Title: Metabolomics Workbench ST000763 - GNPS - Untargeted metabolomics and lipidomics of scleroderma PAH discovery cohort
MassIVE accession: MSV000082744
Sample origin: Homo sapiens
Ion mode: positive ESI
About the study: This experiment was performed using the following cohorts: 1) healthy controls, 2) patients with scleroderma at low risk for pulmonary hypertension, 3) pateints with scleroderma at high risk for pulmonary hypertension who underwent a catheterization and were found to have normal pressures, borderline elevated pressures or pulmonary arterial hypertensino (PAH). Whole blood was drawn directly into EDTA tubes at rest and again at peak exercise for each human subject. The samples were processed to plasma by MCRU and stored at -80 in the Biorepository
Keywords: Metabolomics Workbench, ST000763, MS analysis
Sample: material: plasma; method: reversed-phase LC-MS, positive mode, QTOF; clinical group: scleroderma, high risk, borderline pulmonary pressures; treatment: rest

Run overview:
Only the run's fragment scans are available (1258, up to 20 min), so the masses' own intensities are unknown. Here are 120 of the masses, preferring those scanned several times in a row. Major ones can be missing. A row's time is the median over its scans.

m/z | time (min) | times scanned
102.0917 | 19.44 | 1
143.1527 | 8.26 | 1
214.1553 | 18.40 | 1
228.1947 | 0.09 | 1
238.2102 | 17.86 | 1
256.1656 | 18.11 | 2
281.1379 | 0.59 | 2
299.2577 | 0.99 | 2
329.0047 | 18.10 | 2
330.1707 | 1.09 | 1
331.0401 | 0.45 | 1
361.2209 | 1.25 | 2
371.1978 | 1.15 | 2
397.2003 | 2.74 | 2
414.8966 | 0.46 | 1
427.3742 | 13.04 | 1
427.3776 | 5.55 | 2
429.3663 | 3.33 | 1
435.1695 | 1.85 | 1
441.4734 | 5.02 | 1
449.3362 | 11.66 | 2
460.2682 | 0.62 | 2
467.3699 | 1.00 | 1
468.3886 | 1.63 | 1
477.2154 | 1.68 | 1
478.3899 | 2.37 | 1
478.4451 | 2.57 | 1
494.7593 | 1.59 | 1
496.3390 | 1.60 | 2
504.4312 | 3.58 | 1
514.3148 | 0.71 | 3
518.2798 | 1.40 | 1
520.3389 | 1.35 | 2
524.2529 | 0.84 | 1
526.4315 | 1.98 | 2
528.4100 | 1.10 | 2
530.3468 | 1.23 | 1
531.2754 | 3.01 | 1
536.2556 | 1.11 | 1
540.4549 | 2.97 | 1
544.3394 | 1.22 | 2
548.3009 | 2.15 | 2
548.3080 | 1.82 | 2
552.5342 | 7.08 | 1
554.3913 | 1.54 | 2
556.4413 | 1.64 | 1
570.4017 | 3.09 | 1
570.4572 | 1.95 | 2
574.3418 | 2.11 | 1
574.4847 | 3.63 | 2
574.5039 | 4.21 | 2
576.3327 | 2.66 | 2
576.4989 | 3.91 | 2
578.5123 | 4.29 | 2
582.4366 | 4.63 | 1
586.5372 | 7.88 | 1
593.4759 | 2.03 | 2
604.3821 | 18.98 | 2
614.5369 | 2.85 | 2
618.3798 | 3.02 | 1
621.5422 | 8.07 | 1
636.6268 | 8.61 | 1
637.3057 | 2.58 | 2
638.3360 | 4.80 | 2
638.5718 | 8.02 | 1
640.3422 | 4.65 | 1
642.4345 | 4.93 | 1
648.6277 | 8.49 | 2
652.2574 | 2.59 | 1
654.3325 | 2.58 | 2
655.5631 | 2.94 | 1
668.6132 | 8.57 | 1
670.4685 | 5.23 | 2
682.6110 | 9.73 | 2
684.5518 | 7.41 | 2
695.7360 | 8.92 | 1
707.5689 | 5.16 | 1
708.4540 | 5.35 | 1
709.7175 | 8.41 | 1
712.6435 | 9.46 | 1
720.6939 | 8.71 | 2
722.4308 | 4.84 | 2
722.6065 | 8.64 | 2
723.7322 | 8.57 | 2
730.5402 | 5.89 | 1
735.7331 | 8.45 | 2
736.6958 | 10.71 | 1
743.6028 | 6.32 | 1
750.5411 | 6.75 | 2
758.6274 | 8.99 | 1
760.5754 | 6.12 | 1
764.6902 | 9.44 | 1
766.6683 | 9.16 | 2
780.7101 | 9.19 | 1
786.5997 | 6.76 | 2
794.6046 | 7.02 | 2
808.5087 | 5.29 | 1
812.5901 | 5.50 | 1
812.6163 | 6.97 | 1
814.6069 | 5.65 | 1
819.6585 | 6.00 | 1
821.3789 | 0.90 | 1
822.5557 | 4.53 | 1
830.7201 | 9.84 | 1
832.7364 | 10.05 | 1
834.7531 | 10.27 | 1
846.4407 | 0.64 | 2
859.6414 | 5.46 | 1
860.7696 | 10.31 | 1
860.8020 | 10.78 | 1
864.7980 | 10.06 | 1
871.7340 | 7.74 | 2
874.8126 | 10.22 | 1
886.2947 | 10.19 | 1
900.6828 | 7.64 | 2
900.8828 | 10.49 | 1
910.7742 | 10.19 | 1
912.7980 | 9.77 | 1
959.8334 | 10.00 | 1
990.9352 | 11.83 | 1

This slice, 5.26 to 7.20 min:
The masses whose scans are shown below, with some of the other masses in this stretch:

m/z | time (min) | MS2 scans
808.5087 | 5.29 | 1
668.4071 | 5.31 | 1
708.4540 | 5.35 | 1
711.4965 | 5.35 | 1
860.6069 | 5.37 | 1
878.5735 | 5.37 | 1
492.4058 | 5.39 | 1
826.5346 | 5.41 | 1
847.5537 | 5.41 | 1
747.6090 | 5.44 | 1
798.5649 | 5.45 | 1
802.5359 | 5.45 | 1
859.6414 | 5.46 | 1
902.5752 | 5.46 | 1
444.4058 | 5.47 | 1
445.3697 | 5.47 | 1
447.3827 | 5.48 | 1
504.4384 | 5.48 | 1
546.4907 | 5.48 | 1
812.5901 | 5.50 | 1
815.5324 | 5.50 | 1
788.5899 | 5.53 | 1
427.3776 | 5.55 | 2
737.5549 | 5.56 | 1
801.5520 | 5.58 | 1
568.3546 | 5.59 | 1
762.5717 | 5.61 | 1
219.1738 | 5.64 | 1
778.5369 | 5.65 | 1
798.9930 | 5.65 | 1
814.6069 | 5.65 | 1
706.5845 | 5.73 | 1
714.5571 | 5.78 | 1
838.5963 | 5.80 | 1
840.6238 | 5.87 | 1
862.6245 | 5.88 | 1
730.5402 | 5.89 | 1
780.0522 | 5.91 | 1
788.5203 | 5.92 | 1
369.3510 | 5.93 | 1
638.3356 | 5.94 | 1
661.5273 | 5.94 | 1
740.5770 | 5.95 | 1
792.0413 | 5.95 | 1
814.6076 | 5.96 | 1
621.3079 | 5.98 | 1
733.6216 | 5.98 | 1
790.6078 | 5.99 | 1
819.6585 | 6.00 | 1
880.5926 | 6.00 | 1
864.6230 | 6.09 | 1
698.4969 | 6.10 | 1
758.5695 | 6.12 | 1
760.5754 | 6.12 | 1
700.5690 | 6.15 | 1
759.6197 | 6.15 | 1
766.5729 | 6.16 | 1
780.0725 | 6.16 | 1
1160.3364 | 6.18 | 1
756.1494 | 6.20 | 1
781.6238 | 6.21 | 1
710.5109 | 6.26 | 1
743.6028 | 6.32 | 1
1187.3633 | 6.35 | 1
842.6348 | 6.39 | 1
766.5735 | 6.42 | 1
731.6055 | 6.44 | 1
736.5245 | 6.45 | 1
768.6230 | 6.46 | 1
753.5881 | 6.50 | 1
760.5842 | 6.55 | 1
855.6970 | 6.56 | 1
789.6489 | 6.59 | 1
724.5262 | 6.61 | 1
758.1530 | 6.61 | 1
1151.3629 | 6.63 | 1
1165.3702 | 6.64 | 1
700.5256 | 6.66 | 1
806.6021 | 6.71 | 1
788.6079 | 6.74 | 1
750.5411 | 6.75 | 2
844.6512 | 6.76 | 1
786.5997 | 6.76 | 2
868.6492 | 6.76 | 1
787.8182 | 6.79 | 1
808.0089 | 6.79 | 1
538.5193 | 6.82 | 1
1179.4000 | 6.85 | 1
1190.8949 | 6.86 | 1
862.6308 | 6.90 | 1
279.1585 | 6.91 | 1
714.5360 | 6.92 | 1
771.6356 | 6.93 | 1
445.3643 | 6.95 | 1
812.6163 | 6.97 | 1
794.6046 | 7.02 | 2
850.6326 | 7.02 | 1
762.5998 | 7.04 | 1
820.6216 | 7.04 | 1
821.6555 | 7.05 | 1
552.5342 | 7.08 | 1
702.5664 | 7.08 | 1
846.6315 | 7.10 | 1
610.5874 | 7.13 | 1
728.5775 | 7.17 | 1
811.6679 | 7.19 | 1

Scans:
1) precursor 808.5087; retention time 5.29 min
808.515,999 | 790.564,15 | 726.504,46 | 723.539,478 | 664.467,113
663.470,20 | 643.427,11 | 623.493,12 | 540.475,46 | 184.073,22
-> Ion formula probably C44H75NO10P+. This scan alone may not settle the call.

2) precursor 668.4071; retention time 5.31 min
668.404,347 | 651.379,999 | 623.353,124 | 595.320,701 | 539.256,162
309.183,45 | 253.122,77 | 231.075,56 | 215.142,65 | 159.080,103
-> Candidate ion formulas, none certain: C32H59N3NaO10+ 0.17. Neutral losses: NH3 to 651.379, C2H7N to 623.353.

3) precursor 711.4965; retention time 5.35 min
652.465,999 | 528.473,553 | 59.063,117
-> Ion formula probably C42H67N2O7+. Another ion of the same compound would help confirm this. Estimated probability 0.65.
Assigned peaks: 652.465 C41H64O6+•

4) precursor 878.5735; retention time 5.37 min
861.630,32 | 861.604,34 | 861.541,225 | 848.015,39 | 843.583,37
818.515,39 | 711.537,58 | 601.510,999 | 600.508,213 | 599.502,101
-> Ion formula probably C45H85NO13P+. This scan alone may not settle the call. Estimated probability 0.76.
Assigned peaks: 599.502 C39H67O4+ | 600.508 C35H71NO4P+

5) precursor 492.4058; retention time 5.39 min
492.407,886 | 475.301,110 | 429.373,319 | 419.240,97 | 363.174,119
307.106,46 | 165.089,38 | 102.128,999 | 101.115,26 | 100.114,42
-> Candidate ion formulas, none certain: C30H54NO4+ 0.25. Low-mass fragments fit 102.128 C6H16N+.

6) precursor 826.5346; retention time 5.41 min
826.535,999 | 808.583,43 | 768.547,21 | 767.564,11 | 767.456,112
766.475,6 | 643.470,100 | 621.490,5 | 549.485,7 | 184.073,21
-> Composition C46H78NNaO8P+; not identified further.

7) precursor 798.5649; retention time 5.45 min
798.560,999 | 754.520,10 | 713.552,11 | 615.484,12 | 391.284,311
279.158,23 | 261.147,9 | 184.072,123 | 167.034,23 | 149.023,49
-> Ion formula probably C44H81NO9P+. This scan alone may not settle the call. Estimated probability 0.72.
Assigned peaks: 149.023 C8H5O3+ | 167.034 C8H7O4+ | 279.158 C16H23O4+ | 391.284 C24H39O4+ | 798.560 C44H81NO9P+ (precursor)

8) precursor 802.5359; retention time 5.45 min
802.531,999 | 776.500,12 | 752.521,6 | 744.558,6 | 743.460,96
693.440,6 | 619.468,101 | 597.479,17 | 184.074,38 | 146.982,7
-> Likely the lipid PC 36:5 (C44H78NO8P, [M+Na]+). Estimated probability 0.85.
Assigned peaks: 146.982 C2H5NaO4P+ | 743.460 C41H69NaO8P+ | 802.531 C44H78NNaO8P+ (precursor)

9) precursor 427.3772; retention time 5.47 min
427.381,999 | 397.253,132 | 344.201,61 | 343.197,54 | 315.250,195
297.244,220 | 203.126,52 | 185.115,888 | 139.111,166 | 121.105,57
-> Composition C26H51O4+; not identified further. This scan alone may not settle the call.

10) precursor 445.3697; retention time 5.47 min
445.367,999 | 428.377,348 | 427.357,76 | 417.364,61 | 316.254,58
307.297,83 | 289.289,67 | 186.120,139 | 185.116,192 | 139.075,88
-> Ion formula probably C29H49O3+. This scan alone may not settle the call.

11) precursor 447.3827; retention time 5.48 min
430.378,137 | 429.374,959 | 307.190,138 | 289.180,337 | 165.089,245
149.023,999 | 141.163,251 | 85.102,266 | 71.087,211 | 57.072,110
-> Ion formula probably C29H51O3+. Another ion of the same compound would help confirm this.

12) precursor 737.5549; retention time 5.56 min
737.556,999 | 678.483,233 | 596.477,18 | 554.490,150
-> Likely the lipid SM 35:2;O2 (C40H79N2O6P, [M+Na]+). Estimated probability 0.80.
Assigned peaks: 678.483 C37H70NNaO6P+ | 737.556 C40H79N2NaO6P+ (precursor)

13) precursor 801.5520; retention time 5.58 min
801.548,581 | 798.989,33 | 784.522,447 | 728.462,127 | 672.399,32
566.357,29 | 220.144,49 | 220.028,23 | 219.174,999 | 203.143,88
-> Tentatively Irganox 3114, CC(C)(C)c1cc(Cn2c(=O)n(Cc3cc(C(C)(C)C)c(O)c(C(C)(C)C)c3)c(=O)n(Cc3cc(C(C)(C)C)c(O)c(C(C)(C)C)c3)c2=O)cc(C(C)(C)C)c1O (C48H69N3O6, [M+NH4]+). Estimated probability 0.66. Class: Benzene and substituted derivatives.
Assigned peaks: 203.143 C14H19O+ | 219.174 C15H23O+ | 220.144 C12H18N3O+ | 728.462 C44H62N3O6+ | 784.522 C48H70N3O6+ | 801.548 C48H73N4O6+ (precursor)
Ranked candidates for C48H69N3O6 [M+NH4]+: Irganox 3114, CC(C)(C)c1cc(Cn2c(=O)n(Cc3cc(C(C)(C)C)c(O)c(C(C)(C)C)c3)c(=O)n(Cc3cc(C(C)(C)C)c(O)c(C(C)(C)C)c3)c2=O)cc(C(C)(C)C)c1O: 0.66 | not listed: 0.34

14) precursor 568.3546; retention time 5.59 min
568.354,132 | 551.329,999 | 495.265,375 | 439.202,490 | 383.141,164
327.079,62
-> Likely formula C34H47O4P ([M+NH4]+, ion C34H51NO4P+). Estimated probability 0.90.
Assigned peaks: 327.079 C18H16O4P+ | 383.141 C22H24O4P+ | 439.202 C26H32O4P+ | 495.265 C30H40O4P+ | 551.329 C34H48O4P+ | 568.354 C34H51NO4P+ (precursor)
Ranked candidates for C34H47O4P [M+NH4]+: bis(2,4-ditert-butylphenyl) phenyl phosphate, CC(C)(C)c1ccc(OP(=O)(Oc2ccccc2)Oc2ccc(C(C)(C)C)cc2C(C)(C)C)c(C(C)(C)C)c1: 0.22 | CC(C)(C)c1ccc(OP(=O)(Oc2ccc(C(C)(C)C)cc2)Oc2ccc(C(C)(C)C)cc2C(C)(C)C)cc1 (in silico): 0.12 | not listed: 0.66

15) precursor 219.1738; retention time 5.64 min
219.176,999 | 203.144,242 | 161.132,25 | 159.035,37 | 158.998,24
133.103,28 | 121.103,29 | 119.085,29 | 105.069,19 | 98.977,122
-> Low-mass fragments fit 161.132 C12H17+, 119.085 C9H11+, 105.069 C8H9+.

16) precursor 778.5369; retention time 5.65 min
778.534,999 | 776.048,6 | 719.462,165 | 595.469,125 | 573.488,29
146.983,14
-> Ion formula probably C42H78NNaO8P+. Estimated probability 0.51.
Assigned peaks: 146.983 C2H5NaO4P+ | 719.462 C39H69NaO8P+ | 778.534 C42H78NNaO8P+ (precursor)

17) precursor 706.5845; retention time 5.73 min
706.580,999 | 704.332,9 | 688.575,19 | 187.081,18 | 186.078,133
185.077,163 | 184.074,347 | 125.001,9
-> Candidate ion formulas, none certain: C38H81N3O6P+ 0.58. Top candidate: [M+H]+ of C38H80N3O6P. Assuming C38H81N3O6P+: peaks explained: 688.575 C38H79N3O5P+, 184.074 C5H15NO4P+.

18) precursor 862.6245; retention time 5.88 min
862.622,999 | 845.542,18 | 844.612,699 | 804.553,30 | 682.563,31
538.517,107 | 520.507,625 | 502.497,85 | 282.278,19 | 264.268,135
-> A weak lead: Hex2Cer 34:1;O2, C46H87NO13, [M+H]+. Estimated probability 0.67.
Assigned peaks: 264.268 C18H34N+ | 502.497 C34H64NO+ | 520.507 C34H66NO2+ | 538.517 C34H68NO3+ | 682.563 C40H76NO7+ | 844.612 C46H86NO12+ | 862.622 C46H88NO13+ (precursor)

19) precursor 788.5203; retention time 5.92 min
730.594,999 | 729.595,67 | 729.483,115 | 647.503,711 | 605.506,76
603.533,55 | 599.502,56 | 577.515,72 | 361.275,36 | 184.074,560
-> Ion formula probably C45H75NO8P+. Estimated probability 0.90. Class: Glycerophospholipids.
Assigned peaks: 184.074 C5H15NO4P+ | 599.502 C39H67O4+ | 603.533 C39H71O4+ | 605.506 C38H70O3P+ | 647.503 C43H67O4+ | 729.483 C43H70O7P+

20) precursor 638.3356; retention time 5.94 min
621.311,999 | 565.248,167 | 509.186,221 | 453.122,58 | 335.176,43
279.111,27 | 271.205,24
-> Ion formula probably C33H54NO7P2+. Estimated probability 0.59.
Assigned peaks: 453.122 C21H27O7P2+ | 509.186 C25H35O7P2+ | 565.248 C29H43O7P2+ | 621.311 C33H51O7P2+
Ranked candidates for C33H50O7P2 [M+NH4]+: CC(C)(C)c1ccc(OP2OCC3(CO2)COP(=O)(Oc2ccc(C(C)(C)C)cc2C(C)(C)C)OC3)c(C(C)(C)C)c1: 0.39 | not listed: 0.61

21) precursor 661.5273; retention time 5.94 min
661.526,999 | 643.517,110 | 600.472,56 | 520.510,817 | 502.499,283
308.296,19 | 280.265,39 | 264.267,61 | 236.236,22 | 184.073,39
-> Likely the lipid PE-Cer 34:1;O2 (C36H73N2O6P, [M+H]+). Estimated probability 0.73.
Assigned peaks: 184.073 C5H15NO4P+ | 264.267 C18H34N+ | 280.265 C18H34NO+ | 502.499 C34H64NO+ | 520.510 C34H66NO2+ | 600.472 C34H67NO5P+ | 643.517 C36H72N2O5P+ | 661.526 C36H74N2O6P+ (precursor)

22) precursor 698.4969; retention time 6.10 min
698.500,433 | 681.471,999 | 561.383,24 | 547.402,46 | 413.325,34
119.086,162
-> Ion formula probably C42H68NO7+. Estimated probability 0.58.
Assigned peaks: 119.086 C9H11+ | 681.471 C42H65O7+ | 698.500 C42H68NO7+ (precursor)
Ranked candidates for C42H64O7 [M+NH4]+: CCCCCCCCCCCCCCCCCC(=O)OCC(O)C1OC(c2ccc(C)c(C)c2)OC2COC(c3ccc(C)c(C)c3)OC21: 0.14 | not listed: 0.86

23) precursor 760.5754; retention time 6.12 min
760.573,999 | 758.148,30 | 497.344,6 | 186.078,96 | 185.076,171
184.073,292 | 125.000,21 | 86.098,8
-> Composition C42H81NO8P+; not identified further. What was isolated is the M+2 isotope of that ion.

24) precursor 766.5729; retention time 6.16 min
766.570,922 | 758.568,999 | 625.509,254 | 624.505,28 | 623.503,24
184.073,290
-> Composition C44H81NO7P+; not identified further.

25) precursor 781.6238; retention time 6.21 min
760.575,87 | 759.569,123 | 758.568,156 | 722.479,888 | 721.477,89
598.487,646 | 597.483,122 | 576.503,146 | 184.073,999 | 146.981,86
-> Likely the lipid SM 40:4;O2 (C45H85N2O6P, [M+H]+). This scan alone may not settle the call. Estimated probability 0.89.
Assigned peaks: 184.073 C5H15NO4P+

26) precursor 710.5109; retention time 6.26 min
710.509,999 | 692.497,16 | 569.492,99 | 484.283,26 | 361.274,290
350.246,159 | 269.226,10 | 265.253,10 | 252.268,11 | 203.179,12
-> Ion formula probably C40H73NO7P+.
Assigned peaks: 203.179 C15H23+ | 361.274 C23H37O3+ | 484.283 C25H43NO6P+ | 569.492 C38H65O3+ | 692.497 C40H71NO6P+ | 710.509 C40H73NO7P+ (precursor)

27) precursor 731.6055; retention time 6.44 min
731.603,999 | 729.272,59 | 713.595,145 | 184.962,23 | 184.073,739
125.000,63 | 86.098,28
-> sphingomyelin; SM 36:1;O2; C41H83N2O6P; [M+H]+.
Assigned peaks: 125.000 C2H6O4P+ | 184.073 C5H15NO4P+ | 713.595 C41H82N2O5P+ | 731.603 C41H84N2O6P+ (precursor)

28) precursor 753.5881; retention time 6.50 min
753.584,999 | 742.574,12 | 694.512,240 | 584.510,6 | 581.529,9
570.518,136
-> Comes out with scan 27, and together they fit one molecule, C41H83N2O6P, as [M+H]+ there and [M+Na]+ here. A weak lead: SM 36:1;O2, C41H83N2O6P, [M+Na]+. Estimated probability 0.56.
Assigned peaks: 694.512 C38H74NNaO6P+ | 753.584 C41H83N2NaO6P+ (precursor)

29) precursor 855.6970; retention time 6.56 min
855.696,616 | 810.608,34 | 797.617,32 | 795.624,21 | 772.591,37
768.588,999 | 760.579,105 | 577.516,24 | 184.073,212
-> Ion formula probably C49H96N2O7P+.
Assigned peaks: 184.073 C5H15NO4P+ | 768.588 C44H83NO7P+ | 855.696 C49H96N2O7P+ (precursor)

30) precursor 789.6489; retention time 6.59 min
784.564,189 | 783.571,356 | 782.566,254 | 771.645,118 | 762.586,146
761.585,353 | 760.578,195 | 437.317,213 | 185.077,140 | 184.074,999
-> Ion formula probably C44H90N2O7P+.

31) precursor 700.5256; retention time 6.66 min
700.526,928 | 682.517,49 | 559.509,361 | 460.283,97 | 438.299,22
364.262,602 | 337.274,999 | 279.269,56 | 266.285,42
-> A weak lead: PE O-34:3, C39H74NO7P, [M+H]+. Estimated probability 0.58.
Assigned peaks: 266.285 C18H36N+ | 279.269 C19H35O+ | 337.274 C21H37O3+ | 460.283 C23H43NO6P+ | 559.509 C37H67O3+ | 682.517 C39H73NO6P+ | 700.526 C39H75NO7P+ (precursor)

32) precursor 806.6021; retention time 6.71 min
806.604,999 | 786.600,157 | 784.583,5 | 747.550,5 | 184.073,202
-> Ion formula probably C47H85NO7P+. This scan alone may not settle the call. Estimated probability 0.72.
Assigned peaks: 184.073 C5H15NO4P+ | 806.604 C47H85NO7P+ (precursor)

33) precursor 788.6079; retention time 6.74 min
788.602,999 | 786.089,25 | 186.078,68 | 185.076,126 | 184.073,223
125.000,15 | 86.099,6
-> Composition C44H85NO8P+; not identified further. Estimated probability 0.97. Class: Glycerophospholipids. What was isolated is the M+2 isotope of that ion.

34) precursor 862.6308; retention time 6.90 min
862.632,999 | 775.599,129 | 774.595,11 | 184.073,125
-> Likely formula C50H88NO8P ([M+H]+, ion C50H89NO8P+). Estimated probability 0.79. Class: Glycerophospholipids.
Assigned peaks: 184.073 C5H15NO4P+ | 775.599 C47H84O6P+ | 862.632 C50H89NO8P+ (precursor)

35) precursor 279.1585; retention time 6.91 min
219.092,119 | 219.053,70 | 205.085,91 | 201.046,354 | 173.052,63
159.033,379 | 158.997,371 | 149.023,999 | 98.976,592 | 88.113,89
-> Probably not a sample metabolite as such: calcium adduct ion, CaC10H27N2O4+. Estimated probability 0.73.

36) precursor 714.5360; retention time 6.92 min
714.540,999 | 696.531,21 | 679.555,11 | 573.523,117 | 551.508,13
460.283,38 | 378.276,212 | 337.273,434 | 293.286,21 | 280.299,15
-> Ion formula probably C40H77NO7P+.
Assigned peaks: 293.286 C20H37O+ | 337.273 C21H37O3+ | 378.276 C19H41NO4P+ | 460.283 C23H43NO6P+ | 573.523 C38H69O3+ | 696.531 C40H75NO6P+ | 714.540 C40H77NO7P+ (precursor)

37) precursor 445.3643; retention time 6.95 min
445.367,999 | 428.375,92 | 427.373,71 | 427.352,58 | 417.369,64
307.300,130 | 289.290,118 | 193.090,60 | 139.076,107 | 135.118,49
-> Composition C29H49O3+; not identified further. This scan alone may not settle the call.

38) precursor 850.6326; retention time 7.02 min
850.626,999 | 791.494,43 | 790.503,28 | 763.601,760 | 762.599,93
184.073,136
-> Likely formula C49H88NO8P ([M+H]+, ion C49H89NO8P+). Estimated probability 0.87.
Assigned peaks: 184.073 C5H15NO4P+ | 763.601 C46H84O6P+ | 850.626 C49H89NO8P+ (precursor)

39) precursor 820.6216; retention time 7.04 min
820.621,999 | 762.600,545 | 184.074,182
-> Ion formula probably C48H87NO7P+. This scan alone may not settle the call.

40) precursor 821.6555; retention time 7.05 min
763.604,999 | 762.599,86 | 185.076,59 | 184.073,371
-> A weak lead: SM 43:5;O2, C48H89N2O6P, [M+H]+. This scan alone may not settle the call. Estimated probability 0.65.
Assigned peaks: 184.073 C5H15NO4P+ | 763.604 C46H84O6P+

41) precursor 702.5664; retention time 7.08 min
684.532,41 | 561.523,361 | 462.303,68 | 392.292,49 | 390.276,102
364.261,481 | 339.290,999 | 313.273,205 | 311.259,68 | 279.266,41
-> Candidate ion formulas, none certain: C43H76NO6+ 0.66. Assuming C43H76NO6+: fragment formulas: 561.523 C37H69O3+, 339.290 C21H39O3+, 313.273 C19H37O3+, 311.259 C19H35O3+.

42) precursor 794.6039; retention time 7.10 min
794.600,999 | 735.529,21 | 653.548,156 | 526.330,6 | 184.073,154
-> Likely formula C46H84NO7P ([M+H]+, ion C46H85NO7P+). Estimated probability 0.84. Class: Glycerophospholipids.
Assigned peaks: 184.073 C5H15NO4P+ | 526.330 C28H49NO6P+ | 735.529 C43H76O7P+ | 794.600 C46H85NO7P+ (precursor)

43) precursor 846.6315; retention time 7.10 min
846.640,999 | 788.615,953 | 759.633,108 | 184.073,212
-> Ion formula probably C50H89NO7P+.

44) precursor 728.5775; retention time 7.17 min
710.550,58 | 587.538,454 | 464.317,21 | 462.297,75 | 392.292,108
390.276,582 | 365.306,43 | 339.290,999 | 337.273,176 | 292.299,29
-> Candidate ion formulas, none certain: C40H78N3O8+ 0.24; C45H78NO6+ 0.18.

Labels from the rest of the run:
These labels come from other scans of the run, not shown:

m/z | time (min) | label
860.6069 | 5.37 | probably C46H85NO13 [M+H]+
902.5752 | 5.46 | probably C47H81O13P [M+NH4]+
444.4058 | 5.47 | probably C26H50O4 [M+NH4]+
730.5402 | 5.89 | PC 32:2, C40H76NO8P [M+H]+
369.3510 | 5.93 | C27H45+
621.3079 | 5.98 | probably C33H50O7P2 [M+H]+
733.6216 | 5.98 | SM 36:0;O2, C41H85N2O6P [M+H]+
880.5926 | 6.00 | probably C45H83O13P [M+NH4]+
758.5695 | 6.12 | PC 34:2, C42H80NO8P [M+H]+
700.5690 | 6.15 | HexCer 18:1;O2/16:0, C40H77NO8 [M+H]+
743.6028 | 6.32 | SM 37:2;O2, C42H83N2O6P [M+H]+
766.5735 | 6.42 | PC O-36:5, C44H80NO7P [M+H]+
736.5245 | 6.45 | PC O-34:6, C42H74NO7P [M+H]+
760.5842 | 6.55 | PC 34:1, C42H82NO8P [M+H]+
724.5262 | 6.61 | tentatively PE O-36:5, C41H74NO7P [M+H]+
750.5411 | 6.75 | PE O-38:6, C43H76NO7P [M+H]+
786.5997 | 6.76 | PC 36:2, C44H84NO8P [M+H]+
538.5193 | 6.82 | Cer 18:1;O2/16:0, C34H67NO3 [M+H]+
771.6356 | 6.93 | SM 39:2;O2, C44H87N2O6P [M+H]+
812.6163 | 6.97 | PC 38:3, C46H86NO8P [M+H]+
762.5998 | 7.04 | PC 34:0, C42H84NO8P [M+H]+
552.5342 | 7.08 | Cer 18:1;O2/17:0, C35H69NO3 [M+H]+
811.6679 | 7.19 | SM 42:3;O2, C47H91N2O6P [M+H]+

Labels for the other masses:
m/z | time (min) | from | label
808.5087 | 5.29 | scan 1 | tentatively C44H75NO10P+
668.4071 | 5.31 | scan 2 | unknown
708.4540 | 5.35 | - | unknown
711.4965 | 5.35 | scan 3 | tentatively C42H67N2O7+
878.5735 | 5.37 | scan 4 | tentatively C45H85NO13P+
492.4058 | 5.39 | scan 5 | unknown
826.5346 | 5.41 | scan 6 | probably C46H78NNaO8P+
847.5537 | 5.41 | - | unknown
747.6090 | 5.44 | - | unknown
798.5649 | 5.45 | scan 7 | tentatively C44H81NO9P+
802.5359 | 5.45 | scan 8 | likely PC 36:5, C44H78NO8P [M+Na]+
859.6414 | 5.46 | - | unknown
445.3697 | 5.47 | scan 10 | tentatively C29H49O3+
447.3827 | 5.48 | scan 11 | tentatively C29H51O3+
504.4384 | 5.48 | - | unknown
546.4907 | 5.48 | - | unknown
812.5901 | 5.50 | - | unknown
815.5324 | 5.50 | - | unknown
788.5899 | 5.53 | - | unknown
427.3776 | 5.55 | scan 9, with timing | probably [M+H]+ of the molecule that gives 444.4058 (C26H50O4)
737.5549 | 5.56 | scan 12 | likely SM 35:2;O2, C40H79N2O6P [M+Na]+
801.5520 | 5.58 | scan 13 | tentatively Irganox 3114, C48H69N3O6 [M+NH4]+, usually a lab contaminant
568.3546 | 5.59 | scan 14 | probably C34H47O4P [M+NH4]+
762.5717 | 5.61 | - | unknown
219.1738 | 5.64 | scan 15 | unknown
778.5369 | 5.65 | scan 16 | tentatively C42H78NNaO8P+
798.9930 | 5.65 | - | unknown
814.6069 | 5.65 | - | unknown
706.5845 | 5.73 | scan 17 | unknown
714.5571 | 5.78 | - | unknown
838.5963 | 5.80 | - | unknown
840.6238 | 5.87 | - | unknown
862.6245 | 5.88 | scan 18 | tentatively Hex2Cer 34:1;O2, C46H87NO13 [M+H]+
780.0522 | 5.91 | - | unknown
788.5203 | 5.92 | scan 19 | tentatively C45H75NO8P+
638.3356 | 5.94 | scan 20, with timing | probably [M+NH4]+ of the molecule that gives 621.3079 (C33H50O7P2)
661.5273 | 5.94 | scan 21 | likely PE-Cer 34:1;O2, C36H73N2O6P [M+H]+
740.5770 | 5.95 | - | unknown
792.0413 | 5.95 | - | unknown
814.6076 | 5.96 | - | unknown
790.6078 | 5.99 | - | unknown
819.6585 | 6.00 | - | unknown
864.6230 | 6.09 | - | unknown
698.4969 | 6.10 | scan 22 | tentatively C42H68NO7+
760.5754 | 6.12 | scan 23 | perhaps an isotope peak of C42H81NO8P+
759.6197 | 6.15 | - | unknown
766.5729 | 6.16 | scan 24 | probably C44H81NO7P+
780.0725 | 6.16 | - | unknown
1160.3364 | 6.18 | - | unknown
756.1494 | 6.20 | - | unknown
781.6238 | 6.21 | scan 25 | likely SM 40:4;O2, C45H85N2O6P [M+H]+
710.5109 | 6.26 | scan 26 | tentatively C40H73NO7P+
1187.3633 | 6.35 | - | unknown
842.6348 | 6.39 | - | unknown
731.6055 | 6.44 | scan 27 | SM 36:1;O2, C41H83N2O6P [M+H]+
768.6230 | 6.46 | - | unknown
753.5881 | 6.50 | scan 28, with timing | probably [M+Na]+ of the molecule that gives 731.6055 (SM 36:1;O2)
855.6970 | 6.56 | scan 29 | tentatively C49H96N2O7P+
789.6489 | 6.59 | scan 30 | tentatively C44H90N2O7P+
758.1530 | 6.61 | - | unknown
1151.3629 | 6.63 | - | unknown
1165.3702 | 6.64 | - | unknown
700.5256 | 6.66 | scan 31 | tentatively PE O-34:3, C39H74NO7P [M+H]+
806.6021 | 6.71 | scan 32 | tentatively C47H85NO7P+
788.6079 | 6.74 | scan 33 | perhaps an isotope peak of C44H85NO8P+
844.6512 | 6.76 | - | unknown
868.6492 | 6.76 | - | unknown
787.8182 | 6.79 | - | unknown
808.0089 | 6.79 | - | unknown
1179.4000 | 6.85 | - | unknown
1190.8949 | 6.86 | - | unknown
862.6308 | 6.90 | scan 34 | probably C50H88NO8P [M+H]+
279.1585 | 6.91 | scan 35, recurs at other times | probably a calcium adduct ion (perhaps background, or a peak's tail)
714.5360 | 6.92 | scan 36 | tentatively C40H77NO7P+
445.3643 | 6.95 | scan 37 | probably C29H49O3+
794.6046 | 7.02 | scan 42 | probably C46H84NO7P [M+H]+
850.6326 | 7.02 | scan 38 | probably C49H88NO8P [M+H]+
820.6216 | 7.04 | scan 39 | tentatively C48H87NO7P+
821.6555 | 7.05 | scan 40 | tentatively SM 43:5;O2, C48H89N2O6P [M+H]+
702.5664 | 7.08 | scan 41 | unknown
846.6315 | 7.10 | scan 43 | tentatively C50H89NO7P+
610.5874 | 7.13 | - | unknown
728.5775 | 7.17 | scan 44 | unknown

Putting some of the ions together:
- At 5.47 min, 2 masses probably come from one molecule, C26H50O4: 444.4058 [M+NH4]+ and 427.3776 [M+H]+.
- At 5.98 min, 2 masses probably come from one molecule, C33H50O7P2: 621.3079 [M+H]+ and 638.3356 [M+NH4]+.
- At 6.44 min, 2 masses probably come from one molecule, SM 36:1;O2 (C41H83N2O6P): 731.6055 [M+H]+ and 753.5881 [M+Na]+.